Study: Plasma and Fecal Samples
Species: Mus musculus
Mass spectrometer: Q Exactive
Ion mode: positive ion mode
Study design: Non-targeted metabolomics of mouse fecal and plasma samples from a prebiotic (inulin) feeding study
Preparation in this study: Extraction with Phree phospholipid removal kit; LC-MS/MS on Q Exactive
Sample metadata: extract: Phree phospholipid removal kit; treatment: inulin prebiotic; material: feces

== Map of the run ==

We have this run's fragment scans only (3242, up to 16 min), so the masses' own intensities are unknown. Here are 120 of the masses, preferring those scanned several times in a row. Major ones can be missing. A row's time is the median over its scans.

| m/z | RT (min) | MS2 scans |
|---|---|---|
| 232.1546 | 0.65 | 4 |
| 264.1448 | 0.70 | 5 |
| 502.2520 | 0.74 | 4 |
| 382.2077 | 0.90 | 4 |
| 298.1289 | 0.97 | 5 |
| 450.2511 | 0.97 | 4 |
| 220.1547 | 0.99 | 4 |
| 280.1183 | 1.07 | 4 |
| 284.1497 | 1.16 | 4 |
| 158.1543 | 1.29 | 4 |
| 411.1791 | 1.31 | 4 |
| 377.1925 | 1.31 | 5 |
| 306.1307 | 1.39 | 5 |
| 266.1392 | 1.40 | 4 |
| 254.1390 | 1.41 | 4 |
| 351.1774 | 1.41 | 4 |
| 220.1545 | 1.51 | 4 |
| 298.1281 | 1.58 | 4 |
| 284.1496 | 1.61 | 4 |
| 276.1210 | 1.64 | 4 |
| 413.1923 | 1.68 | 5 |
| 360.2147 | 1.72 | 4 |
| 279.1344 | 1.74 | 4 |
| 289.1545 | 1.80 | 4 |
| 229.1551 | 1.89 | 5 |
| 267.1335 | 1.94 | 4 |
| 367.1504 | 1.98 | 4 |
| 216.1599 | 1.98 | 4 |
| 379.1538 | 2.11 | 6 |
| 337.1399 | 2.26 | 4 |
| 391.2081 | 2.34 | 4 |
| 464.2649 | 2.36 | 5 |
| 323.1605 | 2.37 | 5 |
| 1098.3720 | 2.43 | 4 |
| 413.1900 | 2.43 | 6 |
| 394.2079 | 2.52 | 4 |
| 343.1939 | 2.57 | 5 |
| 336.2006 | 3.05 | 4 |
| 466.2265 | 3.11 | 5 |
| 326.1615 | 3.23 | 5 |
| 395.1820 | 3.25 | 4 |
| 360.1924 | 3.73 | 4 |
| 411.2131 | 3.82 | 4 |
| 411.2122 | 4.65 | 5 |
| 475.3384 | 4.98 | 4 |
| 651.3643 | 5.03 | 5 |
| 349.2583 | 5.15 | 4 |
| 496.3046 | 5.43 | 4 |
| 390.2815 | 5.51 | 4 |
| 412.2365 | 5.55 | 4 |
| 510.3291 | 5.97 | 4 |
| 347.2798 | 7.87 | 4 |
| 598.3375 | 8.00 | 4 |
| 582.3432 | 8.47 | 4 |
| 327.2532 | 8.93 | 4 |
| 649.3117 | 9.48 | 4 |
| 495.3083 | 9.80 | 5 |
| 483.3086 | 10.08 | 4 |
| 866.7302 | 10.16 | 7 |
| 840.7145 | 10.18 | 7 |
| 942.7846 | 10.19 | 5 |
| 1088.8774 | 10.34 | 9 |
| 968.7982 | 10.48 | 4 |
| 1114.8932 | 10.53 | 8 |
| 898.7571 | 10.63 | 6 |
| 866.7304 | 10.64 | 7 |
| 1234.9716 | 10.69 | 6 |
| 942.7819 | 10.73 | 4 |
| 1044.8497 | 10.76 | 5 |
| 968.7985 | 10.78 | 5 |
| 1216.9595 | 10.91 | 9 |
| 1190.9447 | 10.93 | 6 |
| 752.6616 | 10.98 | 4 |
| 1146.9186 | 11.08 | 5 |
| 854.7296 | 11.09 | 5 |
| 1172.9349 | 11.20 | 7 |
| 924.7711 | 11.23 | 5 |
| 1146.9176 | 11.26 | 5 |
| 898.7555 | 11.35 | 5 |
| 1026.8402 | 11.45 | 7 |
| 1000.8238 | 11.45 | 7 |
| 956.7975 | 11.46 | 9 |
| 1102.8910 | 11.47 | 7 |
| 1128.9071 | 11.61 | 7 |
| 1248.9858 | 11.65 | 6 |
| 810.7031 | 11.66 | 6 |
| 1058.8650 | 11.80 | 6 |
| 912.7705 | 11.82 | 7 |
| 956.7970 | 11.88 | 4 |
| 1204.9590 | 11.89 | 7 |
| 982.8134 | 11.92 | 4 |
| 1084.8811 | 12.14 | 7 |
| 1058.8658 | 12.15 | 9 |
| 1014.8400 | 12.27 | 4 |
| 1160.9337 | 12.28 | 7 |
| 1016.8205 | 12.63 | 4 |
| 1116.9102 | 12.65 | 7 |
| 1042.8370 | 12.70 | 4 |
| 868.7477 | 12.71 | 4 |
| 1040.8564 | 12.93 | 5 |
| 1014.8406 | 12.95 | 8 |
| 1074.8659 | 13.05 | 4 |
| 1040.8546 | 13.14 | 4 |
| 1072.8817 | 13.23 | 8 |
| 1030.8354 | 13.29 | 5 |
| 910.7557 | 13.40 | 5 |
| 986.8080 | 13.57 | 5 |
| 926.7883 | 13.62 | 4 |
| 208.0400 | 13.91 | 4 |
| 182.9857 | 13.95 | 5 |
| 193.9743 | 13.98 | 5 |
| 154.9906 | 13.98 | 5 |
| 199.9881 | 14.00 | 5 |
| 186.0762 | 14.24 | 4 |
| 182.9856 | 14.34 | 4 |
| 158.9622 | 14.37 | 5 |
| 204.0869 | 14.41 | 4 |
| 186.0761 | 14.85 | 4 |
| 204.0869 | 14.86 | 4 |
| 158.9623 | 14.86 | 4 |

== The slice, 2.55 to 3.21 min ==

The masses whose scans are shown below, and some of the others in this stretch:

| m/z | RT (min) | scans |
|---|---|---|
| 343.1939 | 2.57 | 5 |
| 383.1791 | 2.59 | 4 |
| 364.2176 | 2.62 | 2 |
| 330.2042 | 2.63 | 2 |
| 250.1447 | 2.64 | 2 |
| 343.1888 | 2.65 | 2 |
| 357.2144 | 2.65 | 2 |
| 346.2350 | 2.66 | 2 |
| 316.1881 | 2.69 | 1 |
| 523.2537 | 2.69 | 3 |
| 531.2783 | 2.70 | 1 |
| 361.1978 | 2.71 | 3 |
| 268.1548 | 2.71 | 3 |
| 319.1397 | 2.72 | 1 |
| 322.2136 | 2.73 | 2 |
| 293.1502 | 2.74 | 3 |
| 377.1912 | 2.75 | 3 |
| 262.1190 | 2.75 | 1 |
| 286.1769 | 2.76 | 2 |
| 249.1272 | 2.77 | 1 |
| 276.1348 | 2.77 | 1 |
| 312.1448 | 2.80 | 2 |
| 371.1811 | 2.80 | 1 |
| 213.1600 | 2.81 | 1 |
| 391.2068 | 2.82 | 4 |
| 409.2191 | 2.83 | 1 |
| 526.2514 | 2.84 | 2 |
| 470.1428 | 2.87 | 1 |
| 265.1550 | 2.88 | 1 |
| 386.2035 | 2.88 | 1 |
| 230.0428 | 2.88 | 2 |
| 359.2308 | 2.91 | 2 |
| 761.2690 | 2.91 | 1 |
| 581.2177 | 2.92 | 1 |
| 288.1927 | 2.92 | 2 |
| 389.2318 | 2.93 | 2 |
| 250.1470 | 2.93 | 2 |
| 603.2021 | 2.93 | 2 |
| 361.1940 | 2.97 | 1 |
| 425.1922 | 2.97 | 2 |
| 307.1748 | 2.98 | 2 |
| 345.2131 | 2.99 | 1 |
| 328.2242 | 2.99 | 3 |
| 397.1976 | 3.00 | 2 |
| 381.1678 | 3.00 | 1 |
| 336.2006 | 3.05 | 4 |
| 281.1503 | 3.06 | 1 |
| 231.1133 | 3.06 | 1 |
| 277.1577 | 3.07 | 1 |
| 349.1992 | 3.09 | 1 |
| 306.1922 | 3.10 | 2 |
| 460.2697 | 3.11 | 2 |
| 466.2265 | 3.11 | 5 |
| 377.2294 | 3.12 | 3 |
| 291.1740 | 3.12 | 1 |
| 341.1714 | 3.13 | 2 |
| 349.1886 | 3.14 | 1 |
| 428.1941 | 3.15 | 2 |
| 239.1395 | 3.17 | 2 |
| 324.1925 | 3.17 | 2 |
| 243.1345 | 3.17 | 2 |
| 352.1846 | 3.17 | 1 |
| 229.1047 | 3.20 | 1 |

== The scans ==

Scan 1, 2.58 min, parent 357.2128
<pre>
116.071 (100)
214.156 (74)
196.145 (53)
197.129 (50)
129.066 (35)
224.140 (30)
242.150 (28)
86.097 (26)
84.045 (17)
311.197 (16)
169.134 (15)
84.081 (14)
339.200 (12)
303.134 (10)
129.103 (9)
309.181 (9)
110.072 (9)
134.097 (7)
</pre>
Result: Candidate ion formulas, none certain: C16H29N4O5+, score 0.86. Top candidate: [M+H]+ of C16H28N4O5. Under C16H29N4O5+: fragment formulas: 242.150 C11H20N3O3+, 224.140 C11H18N3O2+, 214.156 C10H20N3O2+, 197.129 C10H17N2O2+, 196.145 C10H18N3O+, 169.134 C9H17N2O+, 134.097 C9H12N+, 129.103 C6H13N2O+, 129.066 C5H9N2O2+, 116.071 C5H10NO2+, 110.072 C5H8N3+, 86.097 C5H12N+, 84.081 C5H10N+, 84.045 C4H6NO+.

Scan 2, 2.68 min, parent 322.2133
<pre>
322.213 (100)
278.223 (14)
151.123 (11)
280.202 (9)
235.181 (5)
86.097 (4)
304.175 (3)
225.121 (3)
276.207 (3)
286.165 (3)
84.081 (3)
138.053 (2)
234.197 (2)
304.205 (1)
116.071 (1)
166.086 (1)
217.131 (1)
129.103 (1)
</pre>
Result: Tentative composition C17H28N3O3+.
Possible structures for C17H27N3O3 [M+H]+ (probability):
  16% CC(=O)NC(CCCCNCCCCc1cccnc1)C(=O)O (in silico)
  84% other
Peak assignments:
  84.081: C5H10N+
  86.097: C5H12N+
  116.071: C5H10NO2+
  129.103: C6H13N2O+
  151.123: C9H15N2+
  166.086: C9H12NO2+
  234.197: C14H24N3+ (loss of C3H4O3)
  235.181: C14H23N2O+ (loss of C3H5NO2)
  276.207: C16H26N3O+ (loss of CH2O2)
  278.223: C16H28N3O+ (loss of CO2)
  280.202: C15H26N3O2+ (loss of C2H2O)
  322.213: precursor

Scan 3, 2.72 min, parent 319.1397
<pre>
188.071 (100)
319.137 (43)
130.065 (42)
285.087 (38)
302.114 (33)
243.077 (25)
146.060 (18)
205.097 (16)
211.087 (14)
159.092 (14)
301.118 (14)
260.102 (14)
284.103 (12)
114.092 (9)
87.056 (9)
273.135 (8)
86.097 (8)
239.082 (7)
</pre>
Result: Likely formula C15H18N4O4 ([M+H]+, ion C15H19N4O4+).
Possible structures for C15H18N4O4 [M+H]+ (probability):
  49% Asn-Trp, NC(=O)CC(N)C(=O)NC(Cc1c[nH]c2ccccc12)C(=O)O
  51% other
Peak assignments:
  86.097: C5H12N+
  87.056: C3H7N2O+
  114.092: C6H12NO+
  130.065: C9H8N+
  146.060: C9H8NO+
  159.092: C10H11N2+
  188.071: C11H10NO2+
  205.097: C11H13N2O2+
  211.087: C13H11N2O+
  239.082: C14H11N2O2+
  243.077: C13H11N2O3+ (loss of C2H8N2O)
  260.102: C13H14N3O3+ (loss of C2H5NO)
  273.135: C14H17N4O2+ (loss of CH2O2)
  284.103: C15H14N3O3+ (loss of H2O + NH3)
  302.114: C15H16N3O4+ (loss of NH3)

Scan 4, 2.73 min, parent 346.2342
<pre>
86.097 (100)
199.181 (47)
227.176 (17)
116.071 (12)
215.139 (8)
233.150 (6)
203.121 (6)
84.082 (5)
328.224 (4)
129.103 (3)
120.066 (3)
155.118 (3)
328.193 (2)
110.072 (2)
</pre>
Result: Likely formula C16H31N3O5 ([M+H]+, ion C16H32N3O5+).
Peak assignments:
  84.082: C5H10N+
  86.097: C5H12N+
  116.071: C5H10NO2+
  199.181: C11H23N2O+
  215.139: C10H19N2O3+
  227.176: C12H23N2O2+
  233.150: C10H21N2O4+

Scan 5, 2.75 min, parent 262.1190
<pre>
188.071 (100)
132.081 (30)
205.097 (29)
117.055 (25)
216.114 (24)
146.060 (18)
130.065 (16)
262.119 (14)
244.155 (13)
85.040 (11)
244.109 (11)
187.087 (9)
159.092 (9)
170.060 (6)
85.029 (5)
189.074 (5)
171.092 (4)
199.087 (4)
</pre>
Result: Composition C13H16N3O3+; not identified further. Class: Carboxylic acids and derivatives.
Peak assignments:
  85.029: C4H5O2+
  85.040: C3H5N2O+
  117.055: C5H9O3+
  130.065: C9H8N+
  132.081: C9H10N+
  146.060: C9H8NO+
  159.092: C10H11N2+
  170.060: C11H8NO+ (loss of C2H8N2O2)
  171.092: C11H11N2+ (loss of C2H5NO3)
  187.087: C11H11N2O+ (loss of C2H5NO2)
  188.071: C11H10NO2+ (loss of C2H6N2O)
  205.097: C11H13N2O2+ (loss of C2H3NO)
  216.114: C12H14N3O+ (loss of CH2O2)
  244.109: C13H14N3O2+ (loss of H2O)
  262.119: precursor

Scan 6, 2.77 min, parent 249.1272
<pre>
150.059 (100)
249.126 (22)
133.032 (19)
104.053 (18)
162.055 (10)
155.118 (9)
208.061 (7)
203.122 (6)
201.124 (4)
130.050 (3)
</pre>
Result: Level 3: related to the [M+H]+ ion of Met-C4:0, CCCC(=O)NC(CCSC)C(=O)O, with +CH3N (+29.0265 Da). Ion C10H21N2O3S+, neutral C10H20N2O3S. The scaffold is a hypothesis.
Peak assignments:
  104.053: C4H10NS+
  133.032: C5H9O2S+
  150.059: C5H12NO2S+ (loss of C5H9NO)
  155.118: C8H15N2O+ (loss of C2H6O2S)
  201.124: C9H17N2O3+ (loss of CH4S)
  203.122: C9H19N2OS+ (loss of CH2O2)
  249.126: precursor

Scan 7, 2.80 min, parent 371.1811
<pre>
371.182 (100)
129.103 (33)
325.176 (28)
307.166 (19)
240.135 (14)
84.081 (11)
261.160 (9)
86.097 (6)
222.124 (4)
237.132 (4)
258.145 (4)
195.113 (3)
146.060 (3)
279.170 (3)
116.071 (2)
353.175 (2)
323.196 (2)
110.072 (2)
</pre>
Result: Losses from the precursor: CH2O2 to 325.176, CH2O2 + H2O to 307.166. Fragments with one fitting formula: 129.103 C6H13N2O+, 116.071 C5H10NO2+, 86.097 C5H12N+, 84.081 C5H10N+.

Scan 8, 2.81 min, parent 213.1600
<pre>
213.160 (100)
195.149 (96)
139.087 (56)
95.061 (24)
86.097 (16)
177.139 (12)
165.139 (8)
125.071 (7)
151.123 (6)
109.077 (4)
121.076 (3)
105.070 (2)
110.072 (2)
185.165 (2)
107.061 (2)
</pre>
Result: Composition C11H21N2O2+; not identified further.
Peak assignments:
  86.097: C5H12N+
  95.061: C5H7N2+
  109.077: C6H9N2+
  125.071: C6H9N2O+ (loss of C5H12O)
  139.087: C7H11N2O+ (loss of C4H10O)
  151.123: C9H15N2+ (loss of C2H6O2)
  165.139: C10H17N2+ (loss of CH4O2)
  177.139: C11H17N2+ (loss of 2 H2O)
  195.149: C11H19N2O+ (loss of H2O)
  213.160: precursor

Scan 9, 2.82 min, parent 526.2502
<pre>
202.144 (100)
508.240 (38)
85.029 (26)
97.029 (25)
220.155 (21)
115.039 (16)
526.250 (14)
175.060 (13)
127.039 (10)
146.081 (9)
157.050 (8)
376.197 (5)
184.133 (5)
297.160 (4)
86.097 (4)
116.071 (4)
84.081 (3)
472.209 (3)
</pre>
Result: C22H40NO13+ fits the precursor's mass; [M+H]+ of C22H39NO13. Structure not assigned.
Peak assignments:
  85.029: C4H5O2+
  97.029: C5H5O2+
  115.039: C5H7O3+
  127.039: C6H7O3+
  146.081: C6H12NO3+
  157.050: C7H9O4+
  175.060: C7H11O5+
  184.133: C10H18NO2+
  202.144: C10H20NO3+
  220.155: C10H22NO4+
  376.197: C17H30NO8+
  508.240: C22H38NO12+ (loss of H2O)
  526.250: precursor

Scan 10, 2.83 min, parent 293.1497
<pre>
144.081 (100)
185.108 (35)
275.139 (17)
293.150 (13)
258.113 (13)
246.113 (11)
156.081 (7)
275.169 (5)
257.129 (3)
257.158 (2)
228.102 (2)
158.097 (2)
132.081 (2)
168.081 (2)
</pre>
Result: Tentative composition C15H21N2O4+.
Peak assignments:
  144.081: C10H10N+
  156.081: C11H10N+
  185.108: C12H13N2+
  246.113: C14H16NO3+ (loss of CH5NO)
  258.113: C15H16NO3+ (loss of H2O + NH3)
  275.139: C15H19N2O3+ (loss of H2O)
  293.150: precursor

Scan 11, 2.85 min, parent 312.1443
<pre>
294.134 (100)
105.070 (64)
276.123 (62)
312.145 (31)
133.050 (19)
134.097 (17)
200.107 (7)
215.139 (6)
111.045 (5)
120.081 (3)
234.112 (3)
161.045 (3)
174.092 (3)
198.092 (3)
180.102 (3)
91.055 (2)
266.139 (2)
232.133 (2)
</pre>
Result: Likely formula C15H21NO6 ([M+H]+, ion C15H22NO6+).
Peak assignments:
  105.070: C8H9+
  111.045: C6H7O2+
  133.050: C5H9O4+
  134.097: C9H12N+
  200.107: C13H14NO+
  276.123: C15H18NO4+ (loss of 2 H2O)
  294.134: C15H20NO5+ (loss of H2O)
  312.145: precursor

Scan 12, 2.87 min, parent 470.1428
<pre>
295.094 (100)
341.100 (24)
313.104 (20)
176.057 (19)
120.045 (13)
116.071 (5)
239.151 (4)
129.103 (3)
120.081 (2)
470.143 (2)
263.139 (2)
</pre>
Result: Likely formula C20H19N7O7 ([M+H]+, ion C20H20N7O7+). Class: Carboxylic acids and derivatives.
Possible structures for C20H19N7O7 [M+H]+ (probability):
  45% N=c1nc(O)c2nc(CN(C=O)c3ccc(C(=O)NC(CCC(=O)O)C(=O)O)cc3)cnc2[nH]1
  55% other
Peak assignments:
  116.071: C5H10NO2+
  120.045: C7H6NO+
  176.057: C7H6N5O+
  341.100: C15H13N6O4+
  470.143: precursor

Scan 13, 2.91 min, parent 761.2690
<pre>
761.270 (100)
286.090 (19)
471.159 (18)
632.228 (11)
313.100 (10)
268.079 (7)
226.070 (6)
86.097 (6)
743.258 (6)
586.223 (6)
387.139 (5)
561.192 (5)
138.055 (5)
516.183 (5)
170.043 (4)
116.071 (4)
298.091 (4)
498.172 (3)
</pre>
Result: Likely formula C29H46N4O18 ([M+Na]+, ion C29H46N4NaO18+). Another ion of the same compound would help confirm this.
Peak assignments:
  86.097: C5H12N+
  116.071: C5H10NO2+
  138.055: C7H8NO2+
  170.043: C5H9NNaO4+
  226.070: C8H13NNaO5+
  286.090: C10H17NNaO7+
  298.091: C11H17NNaO7+
  632.228: C24H39N3NaO15+
  761.270: precursor

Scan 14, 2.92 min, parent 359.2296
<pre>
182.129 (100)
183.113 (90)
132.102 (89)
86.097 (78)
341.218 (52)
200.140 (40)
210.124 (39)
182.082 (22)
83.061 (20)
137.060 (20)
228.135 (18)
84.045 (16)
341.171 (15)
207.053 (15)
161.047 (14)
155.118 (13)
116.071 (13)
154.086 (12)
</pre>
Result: Likely formula C16H30N4O5 ([M+H]+, ion C16H31N4O5+).
Peak assignments:
  83.061: C4H7N2+
  84.045: C4H6NO+
  86.097: C5H12N+
  116.071: C5H10NO2+
  132.102: C6H14NO2+
  137.060: C8H9O2+
  154.086: C8H12NO2+
  155.118: C8H15N2O+
  161.047: C9H7NO2+•
  182.082: C9H12NO3+
  182.129: C9H16N3O+
  183.113: C9H15N2O2+
  200.140: C9H18N3O2+
  210.124: C10H16N3O2+
  228.135: C10H18N3O3+
  341.218: C16H29N4O4+ (loss of H2O)

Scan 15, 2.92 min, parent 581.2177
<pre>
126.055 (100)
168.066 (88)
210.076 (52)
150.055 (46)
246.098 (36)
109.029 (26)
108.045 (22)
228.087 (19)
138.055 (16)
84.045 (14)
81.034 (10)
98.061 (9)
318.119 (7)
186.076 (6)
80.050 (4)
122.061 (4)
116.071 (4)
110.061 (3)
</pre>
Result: Level 3: related to the [M+H]+ ion of (NAG)(DAM)-None, CC(=O)NC1C(OC2C(COC(C)=O)OC(O)C(NC(C)=O)C2OC(C)C(=O)O)OC(CO)C(O)C1O, with +C2H2O (+42.0106 Da). That gives C23H36N2O15 ([M+H]+). The scaffold is a hypothesis.
Peak assignments:
  126.055: C6H8NO2+
  138.055: C7H8NO2+
  150.055: C8H8NO2+
  168.066: C8H10NO3+
  186.076: C8H12NO4+
  210.076: C10H12NO4+
  228.087: C10H14NO5+
  246.098: C10H16NO6+
  318.119: C13H20NO8+

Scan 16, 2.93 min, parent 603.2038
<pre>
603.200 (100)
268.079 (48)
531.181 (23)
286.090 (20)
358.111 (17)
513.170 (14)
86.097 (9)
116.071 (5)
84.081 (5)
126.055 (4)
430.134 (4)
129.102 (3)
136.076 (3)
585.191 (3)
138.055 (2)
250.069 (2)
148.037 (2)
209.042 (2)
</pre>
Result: Likely formula C23H36N2O15 ([M+Na]+, ion C23H36N2NaO15+). Class: Organooxygen compounds.
Possible structures for C23H36N2O15 [M+Na]+ (probability):
  9% CC(=O)NC1C(OC2C(COC(C)=O)OC(O)C(NC(C)=O)C2OC(C)C(=O)O)OC(COC(C)=O)C(O)C1O (in silico)
  5% CC(=O)NC1C(OC2C(COC(C)=O)OC(O)C(NC(C)=O)C2OC(C)C(=O)O)OC(CO)C(O)C1OC(C)=O (in silico)
  86% other
Peak assignments:
  84.081: C5H10N+
  86.097: C5H12N+
  116.071: C5H10NO2+
  126.055: C6H8NO2+
  129.102: C6H13N2O+
  136.076: C8H10NO+
  138.055: C7H8NO2+
  148.037: C6H7NNaO2+
  209.042: C8H10NaO5+
  250.069: C10H13NNaO5+
  268.079: C10H15NNaO6+
  286.090: C10H17NNaO7+
  358.111: C13H21NNaO9+
  531.181: C20H32N2NaO13+ (loss of C3H4O2)
  585.191: C23H34N2NaO14+ (loss of H2O)
  603.200: precursor

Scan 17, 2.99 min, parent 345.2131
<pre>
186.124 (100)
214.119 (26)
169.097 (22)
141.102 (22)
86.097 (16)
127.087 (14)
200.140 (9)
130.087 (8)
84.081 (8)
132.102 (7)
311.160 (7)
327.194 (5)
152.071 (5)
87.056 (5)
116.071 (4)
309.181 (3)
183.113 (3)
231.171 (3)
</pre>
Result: Likely formula C15H28N4O5 ([M+H]+, ion C15H29N4O5+).
Peak assignments:
  84.081: C5H10N+
  86.097: C5H12N+
  87.056: C3H7N2O+
  127.087: C6H11N2O+
  130.087: C6H12NO2+
  132.102: C6H14NO2+
  141.102: C7H13N2O+
  152.071: C8H10NO2+
  169.097: C8H13N2O2+
  186.124: C8H16N3O2+
  200.140: C9H18N3O2+
  214.119: C9H16N3O3+

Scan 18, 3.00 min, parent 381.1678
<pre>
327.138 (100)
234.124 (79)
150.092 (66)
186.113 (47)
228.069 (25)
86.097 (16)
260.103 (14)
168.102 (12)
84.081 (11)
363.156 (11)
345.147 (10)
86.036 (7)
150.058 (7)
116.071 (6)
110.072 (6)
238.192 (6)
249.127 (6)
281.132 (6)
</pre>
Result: Losses from the precursor: 3 H2O to 327.138. Fragments with one fitting formula: 150.092 C9H12NO+, 116.071 C5H10NO2+, 86.097 C5H12N+, 84.081 C5H10N+.

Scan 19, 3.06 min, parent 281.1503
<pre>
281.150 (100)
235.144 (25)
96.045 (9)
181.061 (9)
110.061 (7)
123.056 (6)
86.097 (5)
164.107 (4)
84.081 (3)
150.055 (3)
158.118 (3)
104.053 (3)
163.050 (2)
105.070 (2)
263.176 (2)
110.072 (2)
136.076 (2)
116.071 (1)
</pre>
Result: Ion C14H21N2O4+; neutral C14H20N2O4, RDBE 6; structure open.
Peak assignments:
  84.081: C5H10N+
  86.097: C5H12N+
  96.045: C5H6NO+
  105.070: C8H9+
  110.061: C6H8NO+
  116.071: C5H10NO2+
  123.056: C6H7N2O+
  136.076: C8H10NO+
  150.055: C8H8NO2+
  158.118: C8H16NO2+
  163.050: C8H7N2O2+
  164.107: C10H14NO+
  181.061: C8H9N2O3+
  235.144: C13H19N2O2+ (loss of CH2O2)
  281.150: precursor

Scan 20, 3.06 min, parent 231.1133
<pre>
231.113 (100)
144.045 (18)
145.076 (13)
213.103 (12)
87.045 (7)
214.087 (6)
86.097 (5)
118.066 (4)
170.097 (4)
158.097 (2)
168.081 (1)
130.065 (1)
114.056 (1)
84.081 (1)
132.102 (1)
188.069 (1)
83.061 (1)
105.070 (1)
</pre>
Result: Composition C13H15N2O2+; not identified further. Class: Indoles and derivatives.
Peak assignments:
  84.081: C5H10N+
  87.045: C4H7O2+
  114.056: C5H8NO2+
  118.066: C8H8N+
  130.065: C9H8N+
  144.045: C9H6NO+ (loss of C4H9NO)
  145.076: C9H9N2+ (loss of C4H6O2)
  158.097: C11H12N+ (loss of C2H3NO2)
  168.081: C12H10N+ (loss of CH5NO2)
  170.097: C12H12N+ (loss of CH3NO2)
  213.103: C13H13N2O+ (loss of H2O)
  214.087: C13H12NO2+ (loss of NH3)
  231.113: precursor

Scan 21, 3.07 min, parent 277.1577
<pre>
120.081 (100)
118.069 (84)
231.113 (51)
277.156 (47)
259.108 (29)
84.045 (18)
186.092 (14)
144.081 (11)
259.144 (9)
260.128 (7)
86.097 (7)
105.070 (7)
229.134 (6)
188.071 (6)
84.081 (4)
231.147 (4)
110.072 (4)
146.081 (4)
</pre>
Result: Likely formula C12H24N2O3S ([M+H]+, ion C12H25N2O3S+). Class: Carboxylic acids and derivatives.
Possible structures for C12H24N2O3S [M+H]+ (probability):
  15% CCC(C)C(NC(=O)C(CCSC)NC)C(=O)O (in silico)
  4% CNC(CCSC)C(=O)NC(CC(C)C)C(=O)O (in silico)
  81% other
Peak assignments:
  84.045: C4H6NO+
  84.081: C5H10N+
  86.097: C5H12N+
  105.070: C8H9+
  118.069: C5H12NS+
  120.081: C8H10N+
  144.081: C10H10N+
  277.156: precursor

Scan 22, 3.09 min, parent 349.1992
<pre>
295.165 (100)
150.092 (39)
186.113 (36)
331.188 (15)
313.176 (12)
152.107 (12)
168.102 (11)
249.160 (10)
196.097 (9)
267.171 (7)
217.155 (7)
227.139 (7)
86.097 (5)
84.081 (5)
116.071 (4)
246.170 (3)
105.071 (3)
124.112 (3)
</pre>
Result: Likely formula C15H28N2O7 ([M+H]+, ion C15H29N2O7+). Class: Carboxylic acids and derivatives.
Peak assignments:
  84.081: C5H10N+
  86.097: C5H12N+
  150.092: C9H12NO+
  152.107: C9H14NO+
  168.102: C9H14NO2+
  186.113: C9H16NO3+
  217.155: C10H21N2O3+
  227.139: C11H19N2O3+
  249.160: C14H21N2O2+
  267.171: C14H23N2O3+
  295.165: C15H23N2O4+ (loss of 3 H2O)
  313.176: C15H25N2O5+ (loss of 2 H2O)
  331.188: C15H27N2O6+ (loss of H2O)

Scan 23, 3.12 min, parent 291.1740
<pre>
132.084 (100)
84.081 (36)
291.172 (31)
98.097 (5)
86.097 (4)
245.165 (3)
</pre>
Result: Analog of Met-Leu (CSCCC(N)C(=O)NC(CC(C)C)C(=O)O); mass difference +28.0313, +C2H4. Formula C13H26N2O3S, [M+H]+. The formula is firmer than the structure.
Peak assignments:
  84.081: C5H10N+
  86.097: C5H12N+
  98.097: C6H12N+
  132.084: C6H14NS+
  291.172: precursor

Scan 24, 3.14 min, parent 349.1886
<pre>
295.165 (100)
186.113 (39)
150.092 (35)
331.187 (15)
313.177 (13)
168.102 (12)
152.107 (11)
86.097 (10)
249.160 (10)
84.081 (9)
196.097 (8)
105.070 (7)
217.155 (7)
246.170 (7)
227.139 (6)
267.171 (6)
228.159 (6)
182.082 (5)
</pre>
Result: Fragments with one fitting formula: 152.107 C9H14NO+, 150.092 C9H12NO+, 105.070 C8H9+, 86.097 C5H12N+, 84.081 C5H10N+.

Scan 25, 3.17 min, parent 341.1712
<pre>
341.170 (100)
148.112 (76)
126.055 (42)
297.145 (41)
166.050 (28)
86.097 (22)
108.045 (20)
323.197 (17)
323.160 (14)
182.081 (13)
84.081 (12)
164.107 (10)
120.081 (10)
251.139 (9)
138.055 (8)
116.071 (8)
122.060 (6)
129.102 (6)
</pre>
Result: Tentative composition C16H25N2O6+.
Peak assignments:
  84.081: C5H10N+
  86.097: C5H12N+
  108.045: C6H6NO+
  116.071: C5H10NO2+
  120.081: C8H10N+
  122.060: C7H8NO+
  126.055: C6H8NO2+
  129.102: C6H13N2O+
  138.055: C7H8NO2+
  148.112: C10H14N+
  164.107: C10H14NO+
  166.050: C8H8NO3+
  182.081: C9H12NO3+
  251.139: C13H19N2O3+ (loss of C3H6O3)
  297.145: C14H21N2O5+ (loss of C2H4O)
  323.160: C16H23N2O5+ (loss of H2O)
  341.170: precursor

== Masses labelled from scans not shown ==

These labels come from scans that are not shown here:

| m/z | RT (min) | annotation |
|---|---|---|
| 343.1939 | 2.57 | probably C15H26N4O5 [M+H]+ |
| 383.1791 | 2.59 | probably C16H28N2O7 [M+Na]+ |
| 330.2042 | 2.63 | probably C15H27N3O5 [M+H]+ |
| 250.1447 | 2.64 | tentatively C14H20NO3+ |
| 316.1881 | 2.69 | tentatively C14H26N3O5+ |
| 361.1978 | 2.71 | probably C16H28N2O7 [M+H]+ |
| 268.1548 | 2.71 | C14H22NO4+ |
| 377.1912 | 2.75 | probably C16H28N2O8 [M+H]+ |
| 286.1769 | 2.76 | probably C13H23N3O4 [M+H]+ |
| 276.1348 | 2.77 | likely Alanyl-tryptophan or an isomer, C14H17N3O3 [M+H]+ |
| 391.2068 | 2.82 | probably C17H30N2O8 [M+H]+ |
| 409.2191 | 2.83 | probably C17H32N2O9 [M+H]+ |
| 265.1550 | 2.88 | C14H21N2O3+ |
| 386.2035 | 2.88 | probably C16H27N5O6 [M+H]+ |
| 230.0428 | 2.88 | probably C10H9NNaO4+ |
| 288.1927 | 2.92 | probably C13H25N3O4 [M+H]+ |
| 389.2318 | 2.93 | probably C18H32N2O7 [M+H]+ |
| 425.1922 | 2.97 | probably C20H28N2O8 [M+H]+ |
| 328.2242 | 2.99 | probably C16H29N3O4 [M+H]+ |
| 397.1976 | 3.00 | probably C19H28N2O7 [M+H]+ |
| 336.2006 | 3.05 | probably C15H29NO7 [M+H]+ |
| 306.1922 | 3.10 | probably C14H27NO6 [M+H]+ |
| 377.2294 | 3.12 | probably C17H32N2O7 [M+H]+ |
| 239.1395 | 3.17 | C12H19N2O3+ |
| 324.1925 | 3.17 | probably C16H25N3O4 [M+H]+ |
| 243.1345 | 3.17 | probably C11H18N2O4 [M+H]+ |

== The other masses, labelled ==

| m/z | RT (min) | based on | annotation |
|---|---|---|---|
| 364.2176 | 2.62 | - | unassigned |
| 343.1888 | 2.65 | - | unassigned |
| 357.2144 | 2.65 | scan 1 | unassigned |
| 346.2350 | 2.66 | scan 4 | probably C16H31N3O5 [M+H]+ |
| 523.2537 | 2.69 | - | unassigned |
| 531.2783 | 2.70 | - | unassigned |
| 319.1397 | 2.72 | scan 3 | probably C15H18N4O4 [M+H]+ |
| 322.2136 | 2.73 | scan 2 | tentatively C17H28N3O3+ |
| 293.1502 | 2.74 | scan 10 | tentatively C15H21N2O4+ |
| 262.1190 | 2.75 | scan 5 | C13H16N3O3+ |
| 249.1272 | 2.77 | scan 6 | probably C10H20N2O3S [M+H]+ |
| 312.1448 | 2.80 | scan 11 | probably C15H21NO6 [M+H]+ |
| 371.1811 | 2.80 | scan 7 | unassigned |
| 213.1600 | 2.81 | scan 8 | C11H21N2O2+ |
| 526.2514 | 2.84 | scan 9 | probably C22H39NO13 [M+H]+ |
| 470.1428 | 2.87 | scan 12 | probably C20H19N7O7 [M+H]+ |
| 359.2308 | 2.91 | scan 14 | probably C16H30N4O5 [M+H]+ |
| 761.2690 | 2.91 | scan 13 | probably C29H46N4O18 [M+Na]+ |
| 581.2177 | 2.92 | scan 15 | probably C23H36N2O15 [M+H]+ |
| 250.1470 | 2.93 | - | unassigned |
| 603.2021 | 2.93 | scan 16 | probably C23H36N2O15 [M+Na]+ |
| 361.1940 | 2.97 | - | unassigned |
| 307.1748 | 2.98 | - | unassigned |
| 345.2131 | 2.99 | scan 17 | probably C15H28N4O5 [M+H]+ |
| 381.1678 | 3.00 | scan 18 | unassigned |
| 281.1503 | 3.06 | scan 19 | C14H21N2O4+ |
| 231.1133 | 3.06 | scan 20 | C13H15N2O2+ |
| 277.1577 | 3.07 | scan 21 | probably C12H24N2O3S [M+H]+ |
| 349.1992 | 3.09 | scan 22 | probably C15H28N2O7 [M+H]+ |
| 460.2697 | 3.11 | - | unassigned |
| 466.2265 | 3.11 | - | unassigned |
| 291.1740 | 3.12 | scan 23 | probably C13H26N2O3S [M+H]+ |
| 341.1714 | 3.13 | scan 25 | tentatively C16H25N2O6+ |
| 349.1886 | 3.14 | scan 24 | unassigned |
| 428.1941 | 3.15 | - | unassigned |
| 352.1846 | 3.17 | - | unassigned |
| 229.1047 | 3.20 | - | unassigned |